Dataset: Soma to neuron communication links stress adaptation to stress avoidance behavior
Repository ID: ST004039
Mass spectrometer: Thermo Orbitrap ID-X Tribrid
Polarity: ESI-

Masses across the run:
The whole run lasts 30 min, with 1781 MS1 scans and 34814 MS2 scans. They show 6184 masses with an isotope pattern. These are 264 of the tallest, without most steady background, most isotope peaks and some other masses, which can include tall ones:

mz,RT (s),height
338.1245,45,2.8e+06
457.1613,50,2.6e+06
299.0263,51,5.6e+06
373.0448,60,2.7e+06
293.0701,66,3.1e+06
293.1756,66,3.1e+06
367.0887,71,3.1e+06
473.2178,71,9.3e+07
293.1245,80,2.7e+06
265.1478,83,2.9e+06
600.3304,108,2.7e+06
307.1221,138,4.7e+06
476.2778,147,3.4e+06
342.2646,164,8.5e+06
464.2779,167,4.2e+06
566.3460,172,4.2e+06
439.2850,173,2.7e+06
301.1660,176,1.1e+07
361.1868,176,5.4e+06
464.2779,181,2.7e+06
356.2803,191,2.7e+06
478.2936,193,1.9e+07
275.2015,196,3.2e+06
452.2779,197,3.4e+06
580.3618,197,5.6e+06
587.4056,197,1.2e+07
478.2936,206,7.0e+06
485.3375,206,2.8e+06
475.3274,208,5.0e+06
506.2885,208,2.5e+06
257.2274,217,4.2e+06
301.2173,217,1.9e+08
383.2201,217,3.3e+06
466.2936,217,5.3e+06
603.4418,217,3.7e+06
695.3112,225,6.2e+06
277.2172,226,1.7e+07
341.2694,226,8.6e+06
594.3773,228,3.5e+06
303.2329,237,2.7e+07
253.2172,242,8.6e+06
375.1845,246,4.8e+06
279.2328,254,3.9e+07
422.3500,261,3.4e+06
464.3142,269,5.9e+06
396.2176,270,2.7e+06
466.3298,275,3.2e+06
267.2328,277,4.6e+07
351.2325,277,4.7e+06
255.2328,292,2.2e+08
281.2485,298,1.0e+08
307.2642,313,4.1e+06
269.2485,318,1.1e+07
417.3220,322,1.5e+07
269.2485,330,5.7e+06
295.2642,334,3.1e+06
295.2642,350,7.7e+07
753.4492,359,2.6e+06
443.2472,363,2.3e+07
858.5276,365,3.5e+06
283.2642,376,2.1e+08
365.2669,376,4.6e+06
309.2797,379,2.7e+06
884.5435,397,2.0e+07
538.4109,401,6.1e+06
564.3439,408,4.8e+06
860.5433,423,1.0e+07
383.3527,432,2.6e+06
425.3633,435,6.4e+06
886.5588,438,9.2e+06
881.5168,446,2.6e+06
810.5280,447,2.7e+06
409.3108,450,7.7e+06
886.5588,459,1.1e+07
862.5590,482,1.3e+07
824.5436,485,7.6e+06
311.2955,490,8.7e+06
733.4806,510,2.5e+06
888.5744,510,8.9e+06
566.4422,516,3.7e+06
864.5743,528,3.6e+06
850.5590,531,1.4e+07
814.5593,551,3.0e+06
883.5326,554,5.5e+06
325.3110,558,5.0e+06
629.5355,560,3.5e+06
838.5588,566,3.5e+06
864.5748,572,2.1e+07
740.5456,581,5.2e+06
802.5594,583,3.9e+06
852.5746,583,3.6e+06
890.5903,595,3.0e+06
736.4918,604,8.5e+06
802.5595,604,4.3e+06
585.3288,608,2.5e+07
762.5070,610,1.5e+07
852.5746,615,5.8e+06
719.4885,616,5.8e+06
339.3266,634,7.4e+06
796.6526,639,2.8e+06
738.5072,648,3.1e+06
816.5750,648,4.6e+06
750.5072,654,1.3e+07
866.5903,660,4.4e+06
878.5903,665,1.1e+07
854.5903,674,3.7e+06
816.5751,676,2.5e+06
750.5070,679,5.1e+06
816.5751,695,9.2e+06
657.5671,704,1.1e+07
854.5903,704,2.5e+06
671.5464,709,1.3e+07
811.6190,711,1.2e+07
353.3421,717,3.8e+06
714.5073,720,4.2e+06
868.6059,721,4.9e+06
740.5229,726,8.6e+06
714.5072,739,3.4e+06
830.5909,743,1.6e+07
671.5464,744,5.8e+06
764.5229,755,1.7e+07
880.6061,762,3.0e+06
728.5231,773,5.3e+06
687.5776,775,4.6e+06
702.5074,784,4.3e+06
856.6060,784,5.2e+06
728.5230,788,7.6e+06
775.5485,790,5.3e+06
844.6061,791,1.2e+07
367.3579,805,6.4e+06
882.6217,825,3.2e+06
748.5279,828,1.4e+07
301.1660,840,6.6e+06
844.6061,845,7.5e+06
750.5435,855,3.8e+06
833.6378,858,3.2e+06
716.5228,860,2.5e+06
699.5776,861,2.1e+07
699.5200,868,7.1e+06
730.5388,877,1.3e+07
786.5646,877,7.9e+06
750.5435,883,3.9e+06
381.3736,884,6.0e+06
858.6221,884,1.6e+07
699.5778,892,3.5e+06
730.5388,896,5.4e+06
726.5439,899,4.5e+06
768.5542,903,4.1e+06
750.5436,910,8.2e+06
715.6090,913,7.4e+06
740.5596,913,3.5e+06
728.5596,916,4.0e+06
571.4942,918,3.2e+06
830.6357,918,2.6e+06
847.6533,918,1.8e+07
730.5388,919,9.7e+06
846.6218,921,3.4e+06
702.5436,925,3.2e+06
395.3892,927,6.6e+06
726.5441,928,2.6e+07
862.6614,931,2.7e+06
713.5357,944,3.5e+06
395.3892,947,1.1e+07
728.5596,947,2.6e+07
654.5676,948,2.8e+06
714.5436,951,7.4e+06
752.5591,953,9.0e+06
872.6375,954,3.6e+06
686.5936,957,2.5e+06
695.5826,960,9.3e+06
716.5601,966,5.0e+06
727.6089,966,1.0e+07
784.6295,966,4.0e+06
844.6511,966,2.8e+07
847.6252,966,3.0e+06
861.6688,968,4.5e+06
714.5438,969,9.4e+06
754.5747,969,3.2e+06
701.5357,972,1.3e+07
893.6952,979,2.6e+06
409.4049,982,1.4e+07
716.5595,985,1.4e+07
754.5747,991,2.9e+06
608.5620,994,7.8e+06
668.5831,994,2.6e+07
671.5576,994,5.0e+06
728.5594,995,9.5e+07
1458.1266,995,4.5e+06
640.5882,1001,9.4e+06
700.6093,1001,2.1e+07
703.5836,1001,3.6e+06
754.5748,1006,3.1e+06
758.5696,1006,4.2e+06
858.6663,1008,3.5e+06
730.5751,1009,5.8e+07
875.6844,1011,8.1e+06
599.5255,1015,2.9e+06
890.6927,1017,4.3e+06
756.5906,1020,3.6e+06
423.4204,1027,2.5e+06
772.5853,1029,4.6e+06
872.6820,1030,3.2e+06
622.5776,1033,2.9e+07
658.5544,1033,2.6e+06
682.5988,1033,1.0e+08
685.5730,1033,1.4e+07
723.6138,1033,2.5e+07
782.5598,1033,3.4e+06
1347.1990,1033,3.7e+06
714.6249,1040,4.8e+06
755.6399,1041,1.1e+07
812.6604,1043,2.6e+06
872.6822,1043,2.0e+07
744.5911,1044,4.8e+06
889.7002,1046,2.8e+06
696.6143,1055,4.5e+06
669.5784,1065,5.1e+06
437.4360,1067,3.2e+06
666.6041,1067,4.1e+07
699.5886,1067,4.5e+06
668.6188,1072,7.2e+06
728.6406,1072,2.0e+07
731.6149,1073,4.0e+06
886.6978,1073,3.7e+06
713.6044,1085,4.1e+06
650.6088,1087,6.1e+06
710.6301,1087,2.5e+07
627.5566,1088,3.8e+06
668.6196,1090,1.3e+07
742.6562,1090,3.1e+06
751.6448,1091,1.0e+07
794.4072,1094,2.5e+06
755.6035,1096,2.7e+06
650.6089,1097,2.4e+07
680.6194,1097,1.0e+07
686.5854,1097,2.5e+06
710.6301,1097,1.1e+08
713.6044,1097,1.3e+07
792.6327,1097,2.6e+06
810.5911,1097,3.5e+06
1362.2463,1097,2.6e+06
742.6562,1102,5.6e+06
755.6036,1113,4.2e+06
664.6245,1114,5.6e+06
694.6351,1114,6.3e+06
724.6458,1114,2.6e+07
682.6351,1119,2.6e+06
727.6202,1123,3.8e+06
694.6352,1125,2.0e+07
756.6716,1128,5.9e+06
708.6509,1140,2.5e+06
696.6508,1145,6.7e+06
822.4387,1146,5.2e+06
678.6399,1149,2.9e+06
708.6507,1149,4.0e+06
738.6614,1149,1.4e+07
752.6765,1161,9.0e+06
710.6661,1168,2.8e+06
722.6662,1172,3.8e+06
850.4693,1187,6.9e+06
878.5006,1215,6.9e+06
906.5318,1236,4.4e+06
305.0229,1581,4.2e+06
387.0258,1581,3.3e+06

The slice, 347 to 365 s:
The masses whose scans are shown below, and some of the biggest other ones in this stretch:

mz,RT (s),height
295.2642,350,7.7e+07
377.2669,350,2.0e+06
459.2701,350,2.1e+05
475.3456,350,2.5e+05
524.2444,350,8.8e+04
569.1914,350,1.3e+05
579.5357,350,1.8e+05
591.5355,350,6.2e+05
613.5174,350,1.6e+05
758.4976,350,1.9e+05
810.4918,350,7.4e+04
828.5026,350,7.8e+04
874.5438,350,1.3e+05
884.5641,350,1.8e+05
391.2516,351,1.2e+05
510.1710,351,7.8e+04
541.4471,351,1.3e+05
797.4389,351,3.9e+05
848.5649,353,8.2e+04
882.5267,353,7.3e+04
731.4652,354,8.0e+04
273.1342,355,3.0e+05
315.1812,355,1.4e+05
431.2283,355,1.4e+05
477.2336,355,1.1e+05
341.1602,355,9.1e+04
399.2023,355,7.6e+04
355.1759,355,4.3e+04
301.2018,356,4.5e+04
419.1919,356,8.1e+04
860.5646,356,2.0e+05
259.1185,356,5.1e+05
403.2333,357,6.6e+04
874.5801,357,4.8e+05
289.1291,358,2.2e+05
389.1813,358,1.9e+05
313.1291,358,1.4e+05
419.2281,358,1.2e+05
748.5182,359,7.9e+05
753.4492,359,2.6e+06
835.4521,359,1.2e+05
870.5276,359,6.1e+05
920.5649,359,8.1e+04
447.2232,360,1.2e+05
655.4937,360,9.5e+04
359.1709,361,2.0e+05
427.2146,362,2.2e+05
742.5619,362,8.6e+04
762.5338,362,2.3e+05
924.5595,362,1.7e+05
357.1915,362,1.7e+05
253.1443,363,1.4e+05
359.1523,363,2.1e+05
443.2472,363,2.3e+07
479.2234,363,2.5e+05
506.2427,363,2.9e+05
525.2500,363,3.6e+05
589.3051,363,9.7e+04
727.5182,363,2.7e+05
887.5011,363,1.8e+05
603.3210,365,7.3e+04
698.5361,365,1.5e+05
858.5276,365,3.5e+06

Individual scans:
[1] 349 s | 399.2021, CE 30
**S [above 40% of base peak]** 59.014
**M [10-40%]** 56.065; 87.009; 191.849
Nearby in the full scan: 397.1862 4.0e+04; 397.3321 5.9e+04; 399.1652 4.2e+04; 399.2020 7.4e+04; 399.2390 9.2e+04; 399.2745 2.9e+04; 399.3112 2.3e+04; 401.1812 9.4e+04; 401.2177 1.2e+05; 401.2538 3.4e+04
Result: Ion formula C20H31O8-; adduct and structure open.
Peak assignments: 59.014: C2H3O2-; 87.009: C3H3O3-

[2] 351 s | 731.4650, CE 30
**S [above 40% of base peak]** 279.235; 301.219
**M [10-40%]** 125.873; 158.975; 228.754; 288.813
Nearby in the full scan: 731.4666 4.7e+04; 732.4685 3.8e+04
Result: Best ion formula, uncertain: C42H68O8P-.

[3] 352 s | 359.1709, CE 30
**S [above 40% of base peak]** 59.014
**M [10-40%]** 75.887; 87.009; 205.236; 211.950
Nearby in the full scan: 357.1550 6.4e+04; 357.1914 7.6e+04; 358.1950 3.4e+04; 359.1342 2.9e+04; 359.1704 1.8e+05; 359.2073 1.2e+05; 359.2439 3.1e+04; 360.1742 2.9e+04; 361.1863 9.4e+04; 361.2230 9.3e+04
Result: Ion formula C17H27O8-; adduct and structure open.
Peak assignments: 59.014: C2H3O2-; 87.009: C3H3O3-

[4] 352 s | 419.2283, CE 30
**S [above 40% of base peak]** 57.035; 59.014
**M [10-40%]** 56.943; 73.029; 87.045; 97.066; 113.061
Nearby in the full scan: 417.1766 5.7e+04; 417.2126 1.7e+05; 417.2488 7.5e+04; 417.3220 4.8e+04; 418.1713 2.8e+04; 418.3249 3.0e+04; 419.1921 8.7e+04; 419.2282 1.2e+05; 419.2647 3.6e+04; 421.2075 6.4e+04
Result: Ion formula C20H35O9-; adduct and structure open.
Peak assignments: 57.035: C3H5O-; 59.014: C2H3O2-; 73.029: C3H5O2-; 87.045: C4H7O2-; 97.066: C6H9O-; 113.061: C6H9O2-

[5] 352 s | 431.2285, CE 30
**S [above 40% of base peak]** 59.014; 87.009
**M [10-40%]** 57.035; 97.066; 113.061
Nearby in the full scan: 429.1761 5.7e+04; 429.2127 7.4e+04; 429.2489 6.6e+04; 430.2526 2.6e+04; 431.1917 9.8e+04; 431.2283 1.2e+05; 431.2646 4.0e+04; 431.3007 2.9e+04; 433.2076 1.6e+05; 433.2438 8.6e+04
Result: Ion formula C21H35O9-; adduct and structure open.
Peak assignments: 57.035: C3H5O-; 59.014: C2H3O2-; 87.009: C3H3O3-; 97.066: C6H9O-; 113.061: C6H9O2-

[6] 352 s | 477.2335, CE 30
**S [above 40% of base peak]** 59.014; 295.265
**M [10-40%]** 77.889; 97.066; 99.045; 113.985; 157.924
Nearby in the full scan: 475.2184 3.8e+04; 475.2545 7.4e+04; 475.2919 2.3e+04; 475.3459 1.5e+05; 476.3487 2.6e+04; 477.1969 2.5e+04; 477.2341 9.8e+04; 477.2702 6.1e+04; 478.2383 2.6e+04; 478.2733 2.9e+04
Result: Best ion formula, uncertain: C22H37O11-.
Peak assignments: 59.014: C2H3O2-; 97.066: C6H9O-; 99.045: C5H7O2-

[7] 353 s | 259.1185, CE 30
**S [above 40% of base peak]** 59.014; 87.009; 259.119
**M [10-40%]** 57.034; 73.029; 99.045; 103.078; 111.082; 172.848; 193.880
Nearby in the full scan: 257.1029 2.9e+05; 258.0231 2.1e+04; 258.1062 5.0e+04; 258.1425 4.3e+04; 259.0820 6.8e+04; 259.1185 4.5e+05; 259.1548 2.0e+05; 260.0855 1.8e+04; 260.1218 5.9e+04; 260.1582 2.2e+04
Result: Ion formula C12H19O6-; adduct and structure open.
Peak assignments: 57.034: C3H5O-; 59.014: C2H3O2-; 73.029: C3H5O2-; 87.009: C3H3O3-; 99.045: C5H7O2-; 111.082: C7H11O-; 259.119: C12H19O6- precursor

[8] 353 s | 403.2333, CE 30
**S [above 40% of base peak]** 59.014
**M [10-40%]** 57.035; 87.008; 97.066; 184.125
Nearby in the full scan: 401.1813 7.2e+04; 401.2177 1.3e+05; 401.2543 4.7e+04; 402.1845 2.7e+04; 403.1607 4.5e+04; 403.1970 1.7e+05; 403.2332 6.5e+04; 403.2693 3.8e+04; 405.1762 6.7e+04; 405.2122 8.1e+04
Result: Ion formula C20H35O8-; adduct and structure open.
Peak assignments: 57.035: C3H5O-; 59.014: C2H3O2-; 87.008: C3H3O3-; 97.066: C6H9O-

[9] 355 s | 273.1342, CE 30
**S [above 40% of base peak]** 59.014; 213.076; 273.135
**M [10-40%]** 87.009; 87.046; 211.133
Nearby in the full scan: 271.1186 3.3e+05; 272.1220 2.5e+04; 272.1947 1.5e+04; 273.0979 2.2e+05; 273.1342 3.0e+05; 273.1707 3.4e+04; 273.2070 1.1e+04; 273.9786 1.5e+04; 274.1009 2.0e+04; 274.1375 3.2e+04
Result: Ion formula C13H21O6-; adduct and structure open.
Peak assignments: 59.014: C2H3O2-; 87.009: C3H3O3-; 87.046: C4H7O2-; 211.133: C12H19O3- loss of CH2O3; 213.076: C10H13O5- loss of C3H8O; 273.135: C13H21O6- precursor

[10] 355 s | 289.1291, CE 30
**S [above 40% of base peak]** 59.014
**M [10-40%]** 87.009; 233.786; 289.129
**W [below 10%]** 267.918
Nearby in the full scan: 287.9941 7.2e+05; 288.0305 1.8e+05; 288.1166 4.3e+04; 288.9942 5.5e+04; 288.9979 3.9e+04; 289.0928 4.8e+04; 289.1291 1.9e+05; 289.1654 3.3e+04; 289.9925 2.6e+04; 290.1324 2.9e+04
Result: Best ion formula, uncertain: C13H21O7-.
Peak assignments: 59.014: C2H3O2-; 87.009: C3H3O3-; 289.129: C13H21O7- precursor

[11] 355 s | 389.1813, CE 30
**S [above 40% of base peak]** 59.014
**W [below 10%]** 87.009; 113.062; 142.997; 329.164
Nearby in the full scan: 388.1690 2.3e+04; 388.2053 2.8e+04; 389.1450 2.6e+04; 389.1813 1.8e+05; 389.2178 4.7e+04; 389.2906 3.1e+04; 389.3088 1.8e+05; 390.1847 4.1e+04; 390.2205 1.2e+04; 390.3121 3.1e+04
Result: Ion formula C18H29O9-; adduct and structure open.
Peak assignments: 59.014: C2H3O2-; 87.009: C3H3O3-; 113.062: C6H9O2-

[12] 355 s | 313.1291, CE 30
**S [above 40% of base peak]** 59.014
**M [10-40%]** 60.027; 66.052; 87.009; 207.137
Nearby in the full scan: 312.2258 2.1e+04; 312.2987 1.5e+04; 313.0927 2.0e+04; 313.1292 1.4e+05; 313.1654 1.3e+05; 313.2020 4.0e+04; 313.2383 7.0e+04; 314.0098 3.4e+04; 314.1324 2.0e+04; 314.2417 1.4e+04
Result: Best ion formula, uncertain: C15H21O7-. The spectrum may be mixed.
Peak assignments: 59.014: C2H3O2-; 87.009: C3H3O3-

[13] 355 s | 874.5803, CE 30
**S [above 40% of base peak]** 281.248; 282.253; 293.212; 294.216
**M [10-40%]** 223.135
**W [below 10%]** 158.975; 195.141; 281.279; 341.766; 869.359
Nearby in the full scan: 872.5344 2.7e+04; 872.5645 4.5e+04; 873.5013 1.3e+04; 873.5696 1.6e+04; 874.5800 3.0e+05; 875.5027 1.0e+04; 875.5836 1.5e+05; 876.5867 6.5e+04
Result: Likely the lipid PC 36:3;O2 (C44H82NO10P, [M+CH3COO]-). This scan alone may not settle the call.
Peak assignments: 223.135: C13H19O3-; 281.248: C18H33O2-; 293.212: C18H29O3-

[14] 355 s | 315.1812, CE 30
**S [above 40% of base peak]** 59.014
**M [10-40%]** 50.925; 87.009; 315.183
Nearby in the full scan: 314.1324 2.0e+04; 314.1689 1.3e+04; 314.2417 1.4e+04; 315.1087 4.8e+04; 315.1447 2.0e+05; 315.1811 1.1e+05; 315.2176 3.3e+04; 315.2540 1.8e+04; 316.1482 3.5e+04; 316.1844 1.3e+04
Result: Best ion formula, uncertain: C16H27O6-. The spectrum may be mixed.
Peak assignments: 59.014: C2H3O2-; 87.009: C3H3O3-; 315.183: C16H27O6- precursor

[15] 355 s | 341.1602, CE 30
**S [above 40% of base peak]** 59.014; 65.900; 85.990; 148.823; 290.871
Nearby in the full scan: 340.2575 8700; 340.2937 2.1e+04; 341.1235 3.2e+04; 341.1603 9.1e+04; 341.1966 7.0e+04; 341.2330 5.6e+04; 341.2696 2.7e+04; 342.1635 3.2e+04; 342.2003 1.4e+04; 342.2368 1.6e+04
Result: Best ion formula, uncertain: C17H25O7-. The spectrum may be mixed.

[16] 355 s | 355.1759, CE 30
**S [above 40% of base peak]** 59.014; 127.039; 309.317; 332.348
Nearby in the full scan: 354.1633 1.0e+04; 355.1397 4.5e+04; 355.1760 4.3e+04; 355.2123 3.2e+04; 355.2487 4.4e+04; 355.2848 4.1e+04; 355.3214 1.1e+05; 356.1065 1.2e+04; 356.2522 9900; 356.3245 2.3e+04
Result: Best ion formula, uncertain: C18H27O7-. The spectrum may be mixed.
Peak assignments: 59.014: C2H3O2-; 127.039: C6H7O3-

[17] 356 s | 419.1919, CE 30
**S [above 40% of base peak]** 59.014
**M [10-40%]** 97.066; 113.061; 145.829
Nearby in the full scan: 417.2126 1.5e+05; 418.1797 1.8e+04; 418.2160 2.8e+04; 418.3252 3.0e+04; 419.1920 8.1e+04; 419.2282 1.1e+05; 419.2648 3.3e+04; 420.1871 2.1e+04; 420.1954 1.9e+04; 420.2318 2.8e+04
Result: Best ion formula, uncertain: C19H31O10-. The spectrum may be mixed.
Peak assignments: 59.014: C2H3O2-; 97.066: C6H9O-; 113.061: C6H9O2-

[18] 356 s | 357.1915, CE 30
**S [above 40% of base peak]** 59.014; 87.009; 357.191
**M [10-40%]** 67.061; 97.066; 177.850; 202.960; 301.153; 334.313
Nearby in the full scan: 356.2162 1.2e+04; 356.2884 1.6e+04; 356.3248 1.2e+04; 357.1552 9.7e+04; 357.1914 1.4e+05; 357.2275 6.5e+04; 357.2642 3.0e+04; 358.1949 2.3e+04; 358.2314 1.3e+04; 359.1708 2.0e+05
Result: Ion formula C18H29O7-; adduct and structure open. This scan alone may not settle the call. The spectrum may be mixed.
Peak assignments: 59.014: C2H3O2-; 87.009: C3H3O3-; 97.066: C6H9O-; 357.191: C18H29O7- precursor

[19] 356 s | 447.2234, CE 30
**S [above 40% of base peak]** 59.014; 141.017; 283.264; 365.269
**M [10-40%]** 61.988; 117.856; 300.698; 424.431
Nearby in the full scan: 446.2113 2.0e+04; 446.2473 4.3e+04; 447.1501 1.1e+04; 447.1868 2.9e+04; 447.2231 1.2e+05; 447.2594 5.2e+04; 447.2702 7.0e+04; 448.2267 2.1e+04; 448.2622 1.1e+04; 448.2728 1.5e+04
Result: Best ion formula, uncertain: C21H35O10-. This scan alone may not settle the call. Much of the strong signal is not assigned to this ion. The spectrum may be mixed.

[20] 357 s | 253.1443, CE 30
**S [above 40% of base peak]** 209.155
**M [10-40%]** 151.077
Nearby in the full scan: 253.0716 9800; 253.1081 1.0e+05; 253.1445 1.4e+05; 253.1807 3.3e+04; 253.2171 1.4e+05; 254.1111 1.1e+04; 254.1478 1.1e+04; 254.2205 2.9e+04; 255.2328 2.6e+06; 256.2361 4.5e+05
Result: Ion formula C14H21O4-; adduct and structure open.
Peak assignments: 151.077: C9H11O2-; 209.155: C13H21O2- loss of CO2
Possible structures for C14H22O4 [M-H]- (probability): 9% C=C1C(=O)OC(CCCCCCCC)C1C(=O)O; 91% other

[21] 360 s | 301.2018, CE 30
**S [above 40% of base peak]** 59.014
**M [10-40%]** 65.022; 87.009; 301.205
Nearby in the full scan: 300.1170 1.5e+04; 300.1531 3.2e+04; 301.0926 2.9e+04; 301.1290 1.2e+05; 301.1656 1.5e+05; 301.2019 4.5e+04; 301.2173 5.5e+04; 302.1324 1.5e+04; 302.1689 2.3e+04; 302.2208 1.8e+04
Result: Ion formula C16H29O5-; adduct and structure open.
Peak assignments: 59.014: C2H3O2-; 87.009: C3H3O3-; 301.205: C16H29O5- precursor

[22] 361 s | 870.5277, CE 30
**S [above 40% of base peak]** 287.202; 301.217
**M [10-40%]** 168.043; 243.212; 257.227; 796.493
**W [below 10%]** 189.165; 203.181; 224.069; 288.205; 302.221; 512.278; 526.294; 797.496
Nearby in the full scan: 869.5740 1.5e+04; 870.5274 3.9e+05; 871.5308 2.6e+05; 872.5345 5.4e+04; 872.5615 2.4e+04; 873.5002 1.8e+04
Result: The fragments point to phosphatidylcholine: PC 19:5_20:5, C47H74NO8P, [M+CH3COO]-.
Peak assignments: 168.043: C4H11NO4P-; 189.165: C14H21-; 224.069: C7H15NO5P-; 243.212: C18H27-; 257.227: C19H29-; 287.202: C19H27O2-; 301.217: C20H29O2-; 512.278: C26H43NO7P-; 526.294: C27H45NO7P-; 796.493: C46H71NO8P- loss of C3H6O2

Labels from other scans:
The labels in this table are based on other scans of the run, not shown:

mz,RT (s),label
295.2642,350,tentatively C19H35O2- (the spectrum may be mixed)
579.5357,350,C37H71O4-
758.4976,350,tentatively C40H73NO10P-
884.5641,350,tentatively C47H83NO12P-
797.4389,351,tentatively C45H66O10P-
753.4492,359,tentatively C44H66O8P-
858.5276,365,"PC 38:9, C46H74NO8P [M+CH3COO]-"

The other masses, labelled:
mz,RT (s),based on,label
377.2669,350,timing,probably [M-H+CH3COONa]- of the molecule that gives 295.2642 (tentatively C19H36O2)
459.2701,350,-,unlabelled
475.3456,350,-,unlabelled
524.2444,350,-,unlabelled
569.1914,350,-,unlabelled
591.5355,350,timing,probably [2M-H]- of the molecule that gives 295.2642 (tentatively C19H36O2)
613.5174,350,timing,probably [2M+Na-2H]- of the molecule that gives 295.2642 (tentatively C19H36O2)
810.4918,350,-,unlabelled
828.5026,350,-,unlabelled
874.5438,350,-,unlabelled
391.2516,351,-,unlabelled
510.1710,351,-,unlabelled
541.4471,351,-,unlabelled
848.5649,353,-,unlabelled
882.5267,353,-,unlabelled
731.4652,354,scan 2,tentatively C42H68O8P-
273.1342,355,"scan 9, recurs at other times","C13H21O6- (perhaps background, or a peak's tail)"
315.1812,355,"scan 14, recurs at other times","tentatively C16H27O6- (the spectrum may be mixed) (perhaps background, or a peak's tail)"
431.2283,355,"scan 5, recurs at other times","C21H35O9- (perhaps background, or a peak's tail)"
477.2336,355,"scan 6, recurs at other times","tentatively C22H37O11- (perhaps background, or a peak's tail)"
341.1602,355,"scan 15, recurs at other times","tentatively C17H25O7- (the spectrum may be mixed) (perhaps background, or a peak's tail)"
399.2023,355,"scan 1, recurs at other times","C20H31O8- (perhaps background, or a peak's tail)"
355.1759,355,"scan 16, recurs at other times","tentatively C18H27O7- (the spectrum may be mixed) (perhaps background, or a peak's tail)"
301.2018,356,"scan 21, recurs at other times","C16H29O5- (perhaps background, or a peak's tail)"
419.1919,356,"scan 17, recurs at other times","tentatively C19H31O10- (the spectrum may be mixed) (perhaps background, or a peak's tail)"
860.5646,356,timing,probably [M+HCOO]- of the molecule that gives 874.5801 (likely PC 36:3;O2)
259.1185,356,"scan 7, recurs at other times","C12H19O6- (perhaps background, or a peak's tail)"
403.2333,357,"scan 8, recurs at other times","C20H35O8- (perhaps background, or a peak's tail)"
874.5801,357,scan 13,"likely PC 36:3;O2, C44H82NO10P [M+CH3COO]-"
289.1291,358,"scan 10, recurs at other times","tentatively C13H21O7- (perhaps background, or a peak's tail)"
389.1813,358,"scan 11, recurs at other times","C18H29O9- (perhaps background, or a peak's tail)"
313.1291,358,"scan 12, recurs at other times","tentatively C15H21O7- (the spectrum may be mixed) (perhaps background, or a peak's tail)"
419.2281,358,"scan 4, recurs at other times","C20H35O9- (perhaps background, or a peak's tail)"
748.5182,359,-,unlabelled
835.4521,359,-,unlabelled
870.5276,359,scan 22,"PC 19:5_20:5, C47H74NO8P [M+CH3COO]-"
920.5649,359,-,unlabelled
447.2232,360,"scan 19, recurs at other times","tentatively C21H35O10- (the spectrum may be mixed) (perhaps background, or a peak's tail)"
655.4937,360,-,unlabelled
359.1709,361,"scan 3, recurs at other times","C17H27O8- (perhaps background, or a peak's tail)"
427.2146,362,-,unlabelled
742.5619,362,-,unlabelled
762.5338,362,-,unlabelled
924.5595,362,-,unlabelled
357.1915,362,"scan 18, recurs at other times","probably C18H29O7- (the spectrum may be mixed) (perhaps background, or a peak's tail)"
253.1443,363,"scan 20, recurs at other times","C14H21O4- (perhaps background, or a peak's tail)"
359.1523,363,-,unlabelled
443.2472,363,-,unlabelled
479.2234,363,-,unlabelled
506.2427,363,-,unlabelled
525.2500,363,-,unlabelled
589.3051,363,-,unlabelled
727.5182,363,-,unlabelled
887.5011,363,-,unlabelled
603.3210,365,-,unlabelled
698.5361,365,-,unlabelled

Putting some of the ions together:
- At 350 s, 4 masses probably come from one molecule, C19H36O2: 295.2642 [M-H]-, 377.2669 [M-H+CH3COONa]-, 591.5355 [2M-H]- and 613.5174 [2M+Na-2H]-.
- At 357 s, 2 masses probably come from one molecule, likely PC 36:3;O2 (C44H82NO10P): 874.5801 [M+CH3COO]- and 860.5646 [M+HCOO]-.